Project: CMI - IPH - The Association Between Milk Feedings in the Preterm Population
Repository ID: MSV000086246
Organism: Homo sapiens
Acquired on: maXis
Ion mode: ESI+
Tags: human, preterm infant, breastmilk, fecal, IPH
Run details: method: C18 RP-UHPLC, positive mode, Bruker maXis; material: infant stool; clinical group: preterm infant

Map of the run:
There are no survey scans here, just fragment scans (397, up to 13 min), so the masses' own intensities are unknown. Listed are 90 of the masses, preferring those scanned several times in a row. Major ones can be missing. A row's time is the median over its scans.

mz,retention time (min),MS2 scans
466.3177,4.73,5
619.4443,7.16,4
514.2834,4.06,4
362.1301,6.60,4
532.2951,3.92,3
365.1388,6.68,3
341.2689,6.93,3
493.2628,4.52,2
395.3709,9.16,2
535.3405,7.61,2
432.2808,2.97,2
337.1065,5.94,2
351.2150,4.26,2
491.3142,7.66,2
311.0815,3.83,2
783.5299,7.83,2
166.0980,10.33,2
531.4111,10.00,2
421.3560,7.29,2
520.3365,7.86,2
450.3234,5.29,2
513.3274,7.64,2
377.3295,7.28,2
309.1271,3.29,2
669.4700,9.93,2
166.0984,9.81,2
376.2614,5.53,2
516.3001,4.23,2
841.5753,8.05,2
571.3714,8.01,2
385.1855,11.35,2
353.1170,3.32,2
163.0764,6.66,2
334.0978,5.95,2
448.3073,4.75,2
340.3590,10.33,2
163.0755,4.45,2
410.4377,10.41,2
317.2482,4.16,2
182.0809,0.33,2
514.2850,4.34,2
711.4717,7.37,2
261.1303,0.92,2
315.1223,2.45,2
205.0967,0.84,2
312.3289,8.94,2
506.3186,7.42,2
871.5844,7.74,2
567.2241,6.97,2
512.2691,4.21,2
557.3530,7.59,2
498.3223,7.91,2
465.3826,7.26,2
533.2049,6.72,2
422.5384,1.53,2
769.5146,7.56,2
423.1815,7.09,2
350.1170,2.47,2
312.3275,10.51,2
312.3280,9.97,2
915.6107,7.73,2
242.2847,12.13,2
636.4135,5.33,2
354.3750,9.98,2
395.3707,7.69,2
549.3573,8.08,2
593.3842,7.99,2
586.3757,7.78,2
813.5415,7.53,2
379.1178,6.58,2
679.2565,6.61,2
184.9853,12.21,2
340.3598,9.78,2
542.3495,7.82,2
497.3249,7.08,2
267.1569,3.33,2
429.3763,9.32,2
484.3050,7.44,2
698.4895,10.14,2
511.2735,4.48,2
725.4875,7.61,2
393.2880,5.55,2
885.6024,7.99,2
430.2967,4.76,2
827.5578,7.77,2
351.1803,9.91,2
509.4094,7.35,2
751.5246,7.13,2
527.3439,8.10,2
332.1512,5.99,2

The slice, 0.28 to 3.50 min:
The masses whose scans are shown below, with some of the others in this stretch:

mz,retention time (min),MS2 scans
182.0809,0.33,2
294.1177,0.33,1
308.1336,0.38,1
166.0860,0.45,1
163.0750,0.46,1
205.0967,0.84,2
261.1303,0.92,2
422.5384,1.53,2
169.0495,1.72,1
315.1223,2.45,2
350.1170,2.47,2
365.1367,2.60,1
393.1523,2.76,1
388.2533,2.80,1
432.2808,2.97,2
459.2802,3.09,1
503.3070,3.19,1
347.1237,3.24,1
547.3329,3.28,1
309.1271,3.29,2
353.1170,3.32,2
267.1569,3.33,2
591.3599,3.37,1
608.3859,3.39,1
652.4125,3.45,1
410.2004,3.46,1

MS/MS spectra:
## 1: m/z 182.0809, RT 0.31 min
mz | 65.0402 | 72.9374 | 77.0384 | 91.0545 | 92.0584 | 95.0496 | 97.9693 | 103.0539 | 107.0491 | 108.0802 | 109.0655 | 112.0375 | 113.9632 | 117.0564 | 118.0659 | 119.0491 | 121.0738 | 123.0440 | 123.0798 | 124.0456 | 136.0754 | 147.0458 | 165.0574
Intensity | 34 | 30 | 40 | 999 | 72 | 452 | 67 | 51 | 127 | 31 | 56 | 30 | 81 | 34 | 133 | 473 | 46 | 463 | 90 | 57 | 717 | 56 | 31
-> Neutral formula C9H11NO3 ([M+H]+); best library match Tyrosine, SMILES NC(Cc1ccc(O)cc1)C(=O)O.
Peaks:
- m/z 77.0384 C6H5+ phenyl
- m/z 91.0545 C7H7+ benzyl/tropylium
- m/z 95.0496 C6H7O+ (*c1ccc(O)cc1)
- m/z 103.0539 C8H7+ (loss of CH5NO3)
- m/z 107.0491 C7H7O+ hydroxybenzyl
- m/z 109.0655 C7H9O+ (*Cc1ccc(O)cc1)
- m/z 118.0659 C8H8N+ (loss of CH2O2 + H2O)
- m/z 119.0491 C8H7O+ (loss of CH5NO2)
- m/z 123.0440 C7H7O2+ (loss of C2H5NO)
- m/z 136.0754 C8H10NO+ tyrosine immonium

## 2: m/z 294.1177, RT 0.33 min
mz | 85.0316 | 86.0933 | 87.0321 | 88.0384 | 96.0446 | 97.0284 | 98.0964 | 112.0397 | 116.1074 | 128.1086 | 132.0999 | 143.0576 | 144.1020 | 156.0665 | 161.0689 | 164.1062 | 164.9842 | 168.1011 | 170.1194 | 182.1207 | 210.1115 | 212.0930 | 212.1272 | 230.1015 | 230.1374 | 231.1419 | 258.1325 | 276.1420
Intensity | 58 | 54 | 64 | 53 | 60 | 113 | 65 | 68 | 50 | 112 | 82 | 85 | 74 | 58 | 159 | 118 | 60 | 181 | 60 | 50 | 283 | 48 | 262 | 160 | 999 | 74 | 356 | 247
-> Tentative composition C11H20NO8+. This spectrum alone may not be enough to confirm it.

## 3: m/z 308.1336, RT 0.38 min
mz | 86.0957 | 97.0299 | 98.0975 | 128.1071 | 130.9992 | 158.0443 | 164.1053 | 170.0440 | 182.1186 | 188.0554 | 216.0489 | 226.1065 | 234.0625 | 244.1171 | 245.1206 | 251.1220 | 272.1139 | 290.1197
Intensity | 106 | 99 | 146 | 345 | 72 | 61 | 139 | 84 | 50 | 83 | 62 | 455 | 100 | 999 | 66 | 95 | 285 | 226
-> Likely formula C12H21NO8 ([M+H]+, ion C12H22NO8+). Class: Carboxylic acids and derivatives.
Peaks:
- m/z 86.0957 C5H12N+
- m/z 98.0975 C6H12N+
- m/z 128.1071 C7H14NO+
- m/z 158.0443 C6H8NO4+
- m/z 182.1186 C10H16NO2+
- m/z 188.0554 C7H10NO5+
- m/z 226.1065 C11H16NO4+
- m/z 234.0625 C8H12NO7+ (loss of C4H10O)
- m/z 244.1171 C11H18NO5+ (loss of CH2O2 + H2O)
- m/z 272.1139 C12H18NO6+ (loss of 2 H2O)
Structure candidates for C12H21NO8 [M+H]+, most likely first:
- CC(C)CC(NC(=O)C1OC(O)C(O)C(O)C1O)C(=O)O (in silico) 16%
- CC(C)CC(NC(=O)C(O)C(O)C(O)C(O)C=O)C(=O)O (in silico) 5%
- none of these 79%

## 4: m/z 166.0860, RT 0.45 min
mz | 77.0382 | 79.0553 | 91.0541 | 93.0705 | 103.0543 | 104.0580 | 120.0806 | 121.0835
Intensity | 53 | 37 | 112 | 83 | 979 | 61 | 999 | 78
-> [M+H]+, C9H11NO2, NC(Cc1ccccc1)C(=O)O, Phenylalanine [level 2].
Peaks:
- m/z 79.0553 C6H7+ (*c1ccccc1)
- m/z 91.0541 C7H7+ benzyl/tropylium
- m/z 93.0705 C7H9+ (*Cc1ccccc1)
- m/z 103.0543 C8H7+ (loss of CH5NO2)
- m/z 120.0806 C8H10N+ phenylalanine immonium

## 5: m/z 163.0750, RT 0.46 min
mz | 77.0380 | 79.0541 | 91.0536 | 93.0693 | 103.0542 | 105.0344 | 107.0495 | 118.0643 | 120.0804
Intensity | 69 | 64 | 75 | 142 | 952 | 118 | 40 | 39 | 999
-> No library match. No confident formula. Neutral losses: C2H4O2 to 103.0542. Small ions: 103.0542 C8H7+, 79.0541 C6H7+.

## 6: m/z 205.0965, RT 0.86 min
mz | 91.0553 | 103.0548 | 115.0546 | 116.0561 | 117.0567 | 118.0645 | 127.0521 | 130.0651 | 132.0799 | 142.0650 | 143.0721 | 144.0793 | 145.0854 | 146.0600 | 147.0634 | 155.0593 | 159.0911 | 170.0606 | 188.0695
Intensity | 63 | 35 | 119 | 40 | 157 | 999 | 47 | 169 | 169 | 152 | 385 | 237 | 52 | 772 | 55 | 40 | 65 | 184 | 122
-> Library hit: Tryptophan; C11H12N2O2; [M+H]+; c1ccc2c(CC(N)C(=O)O)c[nH]c2c1.
Peaks:
- m/z 91.0553 C7H7+
- m/z 115.0546 C9H7+ (loss of C2H6N2O2)
- m/z 117.0567 C8H7N+•
- m/z 118.0645 C8H8N+ (*c1c[nH]c2ccccc12)
- m/z 130.0651 C9H8N+ indolylmethyl (quinolinium)
- m/z 132.0799 C9H10N+ (*Cc1c[nH]c2ccccc12)
- m/z 142.0650 C10H8N+ (loss of CH5NO2)
- m/z 143.0721 C10H9N+•
- m/z 146.0600 C9H8NO+ (loss of C2H5NO)
- m/z 159.0911 C10H11N2+ tryptophan immonium
- m/z 170.0606 C11H8NO+ (loss of H2O + NH3)
- m/z 188.0695 C11H10NO2+ (loss of NH3)

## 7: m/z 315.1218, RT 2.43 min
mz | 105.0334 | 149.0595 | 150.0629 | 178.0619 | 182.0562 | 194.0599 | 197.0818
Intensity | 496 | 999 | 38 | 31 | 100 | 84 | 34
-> Likely Diethylene glycol dibenzoate, O=C(OCCOCCOC(=O)c1ccccc1)c1ccccc1 or a close isomer (C18H18O5, [M+H]+).
Peaks:
- m/z 105.0334 C7H5O+
- m/z 149.0595 C9H9O2+
- m/z 182.0562 C9H10O4+•
Structure candidates for C18H18O5 [M+H]+, most likely first:
- Diethylene glycol dibenzoate, O=C(OCCOCCOC(=O)c1ccccc1)c1ccccc1 41%
- none of these 59%

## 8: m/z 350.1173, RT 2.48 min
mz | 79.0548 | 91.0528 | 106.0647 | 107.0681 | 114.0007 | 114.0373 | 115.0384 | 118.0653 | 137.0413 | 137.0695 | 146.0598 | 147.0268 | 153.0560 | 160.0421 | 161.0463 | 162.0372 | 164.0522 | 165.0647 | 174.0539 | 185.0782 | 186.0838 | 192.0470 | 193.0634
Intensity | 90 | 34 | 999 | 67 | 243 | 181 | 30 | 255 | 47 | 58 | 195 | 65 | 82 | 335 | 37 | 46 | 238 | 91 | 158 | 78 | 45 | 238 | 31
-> [M+H]+, C16H19N3O4S, CC1(C)SC2C(N=C(O)C(N)c3ccccc3)C(=O)N2C1C(=O)O, Ampicillin [level 2].
Peaks:
- m/z 79.0548 C6H7+ (*c1ccccc1)
- m/z 106.0647 C7H8N+ (*C(N)c1ccccc1)
- m/z 114.0007 C4H4NOS+
- m/z 114.0373 C5H8NS+
- m/z 118.0653 C8H8N+
- m/z 146.0598 C9H8NO+
- m/z 147.0268 C9H7S+
- m/z 160.0421 C6H10NO2S+
- m/z 162.0372 C9H8NS+
- m/z 164.0522 C9H10NS+
- m/z 174.0539 C10H8NO2+
- m/z 192.0470 C10H10NOS+
- m/z 193.0634 C6H13N2O3S+

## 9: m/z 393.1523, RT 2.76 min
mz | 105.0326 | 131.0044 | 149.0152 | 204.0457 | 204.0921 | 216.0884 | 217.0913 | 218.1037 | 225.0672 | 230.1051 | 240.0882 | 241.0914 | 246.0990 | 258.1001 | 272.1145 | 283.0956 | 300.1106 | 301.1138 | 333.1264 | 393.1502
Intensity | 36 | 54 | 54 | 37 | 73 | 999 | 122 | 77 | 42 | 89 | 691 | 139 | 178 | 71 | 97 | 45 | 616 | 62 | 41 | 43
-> Tentatively COC(=O)NC(C(=O)OC)C(O)Cc1c(C)nc2n(C)c3nc[nH]c3c(=O)n12 (C16H20N6O6, [M+H]+).
Peaks:
- m/z 225.0672 C13H9N2O2+
- m/z 300.1106 C14H14N5O3+ (loss of C2H7NO3)
- m/z 393.1502 precursor
Structure candidates for C16H20N6O6 [M+H]+, most likely first:
- COC(=O)NC(C(=O)OC)C(O)Cc1c(C)nc2n(C)c3nc[nH]c3c(=O)n12 65%
- COC(=O)NC(CC(O)c1c(C)nc2n(C)c3nc[nH]c3c(=O)n12)C(=O)OC (in silico) 3%
- none of these 32%

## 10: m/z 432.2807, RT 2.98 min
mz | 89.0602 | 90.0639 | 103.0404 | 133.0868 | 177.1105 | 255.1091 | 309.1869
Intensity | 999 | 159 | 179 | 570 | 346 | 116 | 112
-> Tentatively Nonaethylene glycol, OCCOCCOCCOCCOCCOCCOCCOCCOCCO (C18H38O10, [M+NH4]+). This ion alone may not settle the call.
Peaks:
- m/z 89.0602 C4H9O2+
- m/z 133.0868 C6H13O3+

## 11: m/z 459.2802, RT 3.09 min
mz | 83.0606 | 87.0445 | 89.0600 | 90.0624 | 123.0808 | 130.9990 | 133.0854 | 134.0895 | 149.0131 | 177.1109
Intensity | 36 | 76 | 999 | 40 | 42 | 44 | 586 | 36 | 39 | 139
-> C20H42O11, seen as [M+H]+; assigned to decaethylene glycol, OCCOCCOCCOCCOCCOCCOCCOCCOCCOCCO. Class: Organooxygen compounds.
Peaks:
- m/z 87.0445 C4H7O2+
- m/z 89.0600 C4H9O2+ (*CCOCCO)
- m/z 123.0808 C8H11O+
- m/z 133.0854 C6H13O3+ (*CCOCCOCCO)
Structure candidates for C20H42O11 [M+H]+, most likely first:
- decaethylene glycol, OCCOCCOCCOCCOCCOCCOCCOCCOCCOCCO 90%
- none of these 10%

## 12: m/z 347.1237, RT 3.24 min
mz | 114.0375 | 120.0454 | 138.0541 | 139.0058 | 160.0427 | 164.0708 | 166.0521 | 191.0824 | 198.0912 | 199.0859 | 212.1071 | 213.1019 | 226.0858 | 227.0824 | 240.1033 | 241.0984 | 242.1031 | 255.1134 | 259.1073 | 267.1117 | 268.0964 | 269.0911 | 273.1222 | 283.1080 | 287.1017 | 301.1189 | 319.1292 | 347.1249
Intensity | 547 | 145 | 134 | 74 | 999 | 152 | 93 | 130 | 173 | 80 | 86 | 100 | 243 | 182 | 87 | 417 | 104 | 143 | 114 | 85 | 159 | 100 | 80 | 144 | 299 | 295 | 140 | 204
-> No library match. No confident formula. Neutral losses: CO to 319.1292, CH2O2 to 301.1189, C2H4O2 to 287.1017, CH2O2 + H2O to 283.1080.

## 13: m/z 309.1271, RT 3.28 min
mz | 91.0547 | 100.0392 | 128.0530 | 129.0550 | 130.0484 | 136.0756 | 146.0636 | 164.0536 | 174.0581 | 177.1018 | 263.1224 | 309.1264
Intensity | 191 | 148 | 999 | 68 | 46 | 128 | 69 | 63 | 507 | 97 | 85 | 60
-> [M+H]+ of C15H20N2O3S, probably benzylpenilloic acid, CC1(C)SC(CNC(=O)Cc2ccccc2)NC1C(=O)O.
Peaks:
- m/z 91.0547 C7H7+ benzyl/tropylium
- m/z 100.0392 C4H6NO2+
- m/z 128.0530 C6H10NS+
- m/z 136.0756 C8H10NO+ (*NC(=O)Cc1ccccc1)
- m/z 146.0636 C6H12NOS+
- m/z 164.0536 C9H10NS+
- m/z 174.0581 C7H12NO2S+ (*CC1NC(C(=O)O)C(C)(C)S1)
- m/z 177.1018 C10H13N2O+
- m/z 263.1224 C14H19N2OS+ (loss of CH2O2)
- m/z 309.1264 precursor
Structure candidates for C15H20N2O3S [M+H]+, most likely first:
- benzylpenilloic acid, CC1(C)SC(CNC(=O)Cc2ccccc2)NC1C(=O)O 78%
- none of these 22%

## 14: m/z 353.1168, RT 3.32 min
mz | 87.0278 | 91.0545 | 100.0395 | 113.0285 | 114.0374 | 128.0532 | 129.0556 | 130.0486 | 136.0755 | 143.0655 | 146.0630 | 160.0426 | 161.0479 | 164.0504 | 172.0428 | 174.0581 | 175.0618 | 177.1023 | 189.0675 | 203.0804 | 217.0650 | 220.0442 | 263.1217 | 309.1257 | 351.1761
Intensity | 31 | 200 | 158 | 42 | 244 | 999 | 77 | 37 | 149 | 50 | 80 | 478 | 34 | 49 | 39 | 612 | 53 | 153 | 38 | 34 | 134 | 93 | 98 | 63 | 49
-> Tentatively Benzylpenicilloic acid, CC1(C)SC(C(NC(=O)Cc2ccccc2)C(=O)O)NC1C(=O)O (C16H20N2O5S, [M+H]+).
Peaks:
- m/z 91.0545 C7H7+
- m/z 100.0395 C4H6NO2+
- m/z 114.0374 C5H8NS+
- m/z 128.0532 C6H10NS+
- m/z 136.0755 C8H10NO+
- m/z 146.0630 C6H12NOS+
- m/z 160.0426 C6H10NO2S+
- m/z 174.0581 C7H12NO2S+
- m/z 177.1023 C10H13N2O+
- m/z 217.0650 C8H13N2O3S+
- m/z 220.0442 C11H10NO2S+
- m/z 263.1217 C14H19N2OS+ (loss of C2H2O4)
- m/z 309.1257 C15H21N2O3S+ (loss of CO2)
Structure candidates for C16H20N2O5S [M+H]+, most likely first:
- Benzylpenicilloic acid, CC1(C)SC(C(NC(=O)Cc2ccccc2)C(=O)O)NC1C(=O)O 68%
- CC1(C)C(C(=O)O)N2C(=O)C(NC(=O)Cc3ccccc3)C2[SH]1O 7%
- none of these 25%

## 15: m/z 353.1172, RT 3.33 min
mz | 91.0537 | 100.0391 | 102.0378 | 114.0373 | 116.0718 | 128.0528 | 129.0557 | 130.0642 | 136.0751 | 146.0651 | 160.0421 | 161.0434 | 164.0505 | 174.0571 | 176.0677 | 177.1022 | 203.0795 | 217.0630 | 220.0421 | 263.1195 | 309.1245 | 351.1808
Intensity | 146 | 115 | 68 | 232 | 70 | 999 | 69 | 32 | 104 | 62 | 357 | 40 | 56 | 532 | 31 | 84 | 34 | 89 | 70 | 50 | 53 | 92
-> Tentatively Benzylpenicilloic acid, CC1(C)SC(C(NC(=O)Cc2ccccc2)C(=O)O)NC1C(=O)O (C16H20N2O5S, [M+H]+).
Peaks:
- m/z 91.0537 C7H7+
- m/z 100.0391 C4H6NO2+
- m/z 102.0378 C4H8NS+
- m/z 114.0373 C5H8NS+
- m/z 116.0718 C5H10NO2+
- m/z 128.0528 C6H10NS+
- m/z 136.0751 C8H10NO+
- m/z 160.0421 C6H10NO2S+
- m/z 177.1022 C10H13N2O+
- m/z 217.0630 C8H13N2O3S+
- m/z 220.0421 C11H10NO2S+
Structure candidates for C16H20N2O5S [M+H]+, most likely first:
- Benzylpenicilloic acid, CC1(C)SC(C(NC(=O)Cc2ccccc2)C(=O)O)NC1C(=O)O 68%
- CC1(C)C(C(=O)O)N2C(=O)C(NC(=O)Cc3ccccc3)C2[SH]1O 7%
- none of these 25%

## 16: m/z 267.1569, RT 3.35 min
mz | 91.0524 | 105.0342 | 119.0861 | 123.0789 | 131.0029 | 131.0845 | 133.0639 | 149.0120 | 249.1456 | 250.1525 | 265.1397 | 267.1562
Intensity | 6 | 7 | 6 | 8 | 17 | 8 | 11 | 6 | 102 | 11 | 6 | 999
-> [M+Na]+ of C13H24O4; a weak lead is Brassylic acid, O=C(O)CCCCCCCCCCCC(=O)O or something close to it.
Peaks:
- m/z 105.0342 C7H5O+
- m/z 119.0861 C9H11+
- m/z 123.0789 C6H12NaO+
- m/z 131.0845 C10H11+
- m/z 133.0639 C9H9O+
- m/z 249.1456 C13H22NaO3+ (loss of H2O)
- m/z 267.1562 precursor
Structure candidates for C13H24O4 [M+Na]+, most likely first:
- Brassylic acid, O=C(O)CCCCCCCCCCCC(=O)O 38%
- 7-Megastigmene-3,5,6,9-tetraol, CC(O)C=CC1(O)C(C)(C)CC(O)CC1(C)O 3%
- none of these 59%

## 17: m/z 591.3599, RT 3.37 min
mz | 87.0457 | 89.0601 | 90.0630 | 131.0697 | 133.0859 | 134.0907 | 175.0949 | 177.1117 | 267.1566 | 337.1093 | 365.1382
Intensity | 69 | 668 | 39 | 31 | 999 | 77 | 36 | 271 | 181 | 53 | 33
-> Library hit: HO-PEG13-OH; C26H54O14; [M+H]+; OCCOCCOCCOCCOCCOCCOCCOCCOCCOCCOCCOCCOCCO.
Peaks:
- m/z 89.0601 C4H9O2+ (*CCOCCO)
- m/z 131.0697 C6H11O3+
- m/z 133.0859 C6H13O3+ (*CCOCCOCCO)
- m/z 177.1117 C8H17O4+ (*CCOCCOCCOCCO)

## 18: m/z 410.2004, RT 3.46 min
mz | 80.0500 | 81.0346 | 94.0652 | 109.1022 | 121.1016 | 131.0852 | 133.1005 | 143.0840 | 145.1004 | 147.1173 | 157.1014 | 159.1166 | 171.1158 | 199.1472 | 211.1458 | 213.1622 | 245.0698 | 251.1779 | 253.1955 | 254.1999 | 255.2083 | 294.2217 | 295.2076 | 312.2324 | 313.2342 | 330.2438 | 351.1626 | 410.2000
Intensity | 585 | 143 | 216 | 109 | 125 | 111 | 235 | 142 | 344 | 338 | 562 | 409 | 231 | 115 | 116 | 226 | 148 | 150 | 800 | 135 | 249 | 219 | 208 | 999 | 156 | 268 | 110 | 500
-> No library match. No confident formula. Neutral losses: SO3 to 330.2438. Small ions: 159.1166 C12H15+, 157.1014 C12H13+, 147.1173 C11H15+, 131.0852 C10H11+, 121.1016 C9H13+, 109.1022 C8H13+, 94.0652 C6H8N+, 81.0346 C5H5O+, 80.0500 C5H6N+.

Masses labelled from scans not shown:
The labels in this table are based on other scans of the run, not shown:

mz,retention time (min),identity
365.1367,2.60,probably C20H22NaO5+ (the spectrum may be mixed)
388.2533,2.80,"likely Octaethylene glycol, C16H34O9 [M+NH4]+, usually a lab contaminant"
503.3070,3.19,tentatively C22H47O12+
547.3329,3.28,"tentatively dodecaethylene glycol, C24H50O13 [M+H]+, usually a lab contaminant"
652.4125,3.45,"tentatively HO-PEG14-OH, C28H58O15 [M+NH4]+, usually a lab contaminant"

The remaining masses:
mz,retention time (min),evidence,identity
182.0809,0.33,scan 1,"putatively Tyrosine, C9H11NO3 [M+H]+"
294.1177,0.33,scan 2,tentatively C11H20NO8+
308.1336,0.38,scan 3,probably C12H21NO8 [M+H]+
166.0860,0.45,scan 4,"putatively Phenylalanine, C9H11NO2 [M+H]+"
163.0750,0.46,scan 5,not assigned
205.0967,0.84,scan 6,"putatively Tryptophan, C11H12N2O2 [M+H]+"
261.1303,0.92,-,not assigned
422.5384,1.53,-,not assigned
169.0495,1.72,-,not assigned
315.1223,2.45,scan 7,"likely Diethylene glycol dibenzoate or an isomer, C18H18O5 [M+H]+, usually a lab contaminant"
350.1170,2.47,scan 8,"putatively Ampicillin, C16H19N3O4S [M+H]+"
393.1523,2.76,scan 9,"tentatively COC(=O)NC(C(=O)OC)C(O)Cc1c(C)nc2n(C)c3nc[nH]c3c(=O)n12, C16H20N6O6 [M+H]+"
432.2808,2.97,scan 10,"tentatively Nonaethylene glycol, C18H38O10 [M+NH4]+, usually a lab contaminant"
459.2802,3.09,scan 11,"decaethylene glycol, C20H42O11 [M+H]+, usually a lab contaminant"
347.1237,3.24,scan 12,not assigned
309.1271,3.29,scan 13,"likely benzylpenilloic acid, C15H20N2O3S [M+H]+"
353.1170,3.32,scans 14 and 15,"tentatively Benzylpenicilloic acid, C16H20N2O5S [M+H]+"
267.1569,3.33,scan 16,"tentatively Brassylic acid or an isomer, C13H24O4 [M+Na]+, usually a lab contaminant"
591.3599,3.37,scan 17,"putatively HO-PEG13-OH, C26H54O14 [M+H]+, usually a lab contaminant"
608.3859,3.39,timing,"probably [M+NH4]+ of the molecule that gives 591.3599 (putatively HO-PEG13-OH), usually a lab contaminant"
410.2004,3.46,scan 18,not assigned

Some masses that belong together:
- At 3.37 min, 2 masses probably come from one molecule, putatively HO-PEG13-OH (C26H54O14), usually a lab contaminant: 591.3599 [M+H]+ and 608.3859 [M+NH4]+.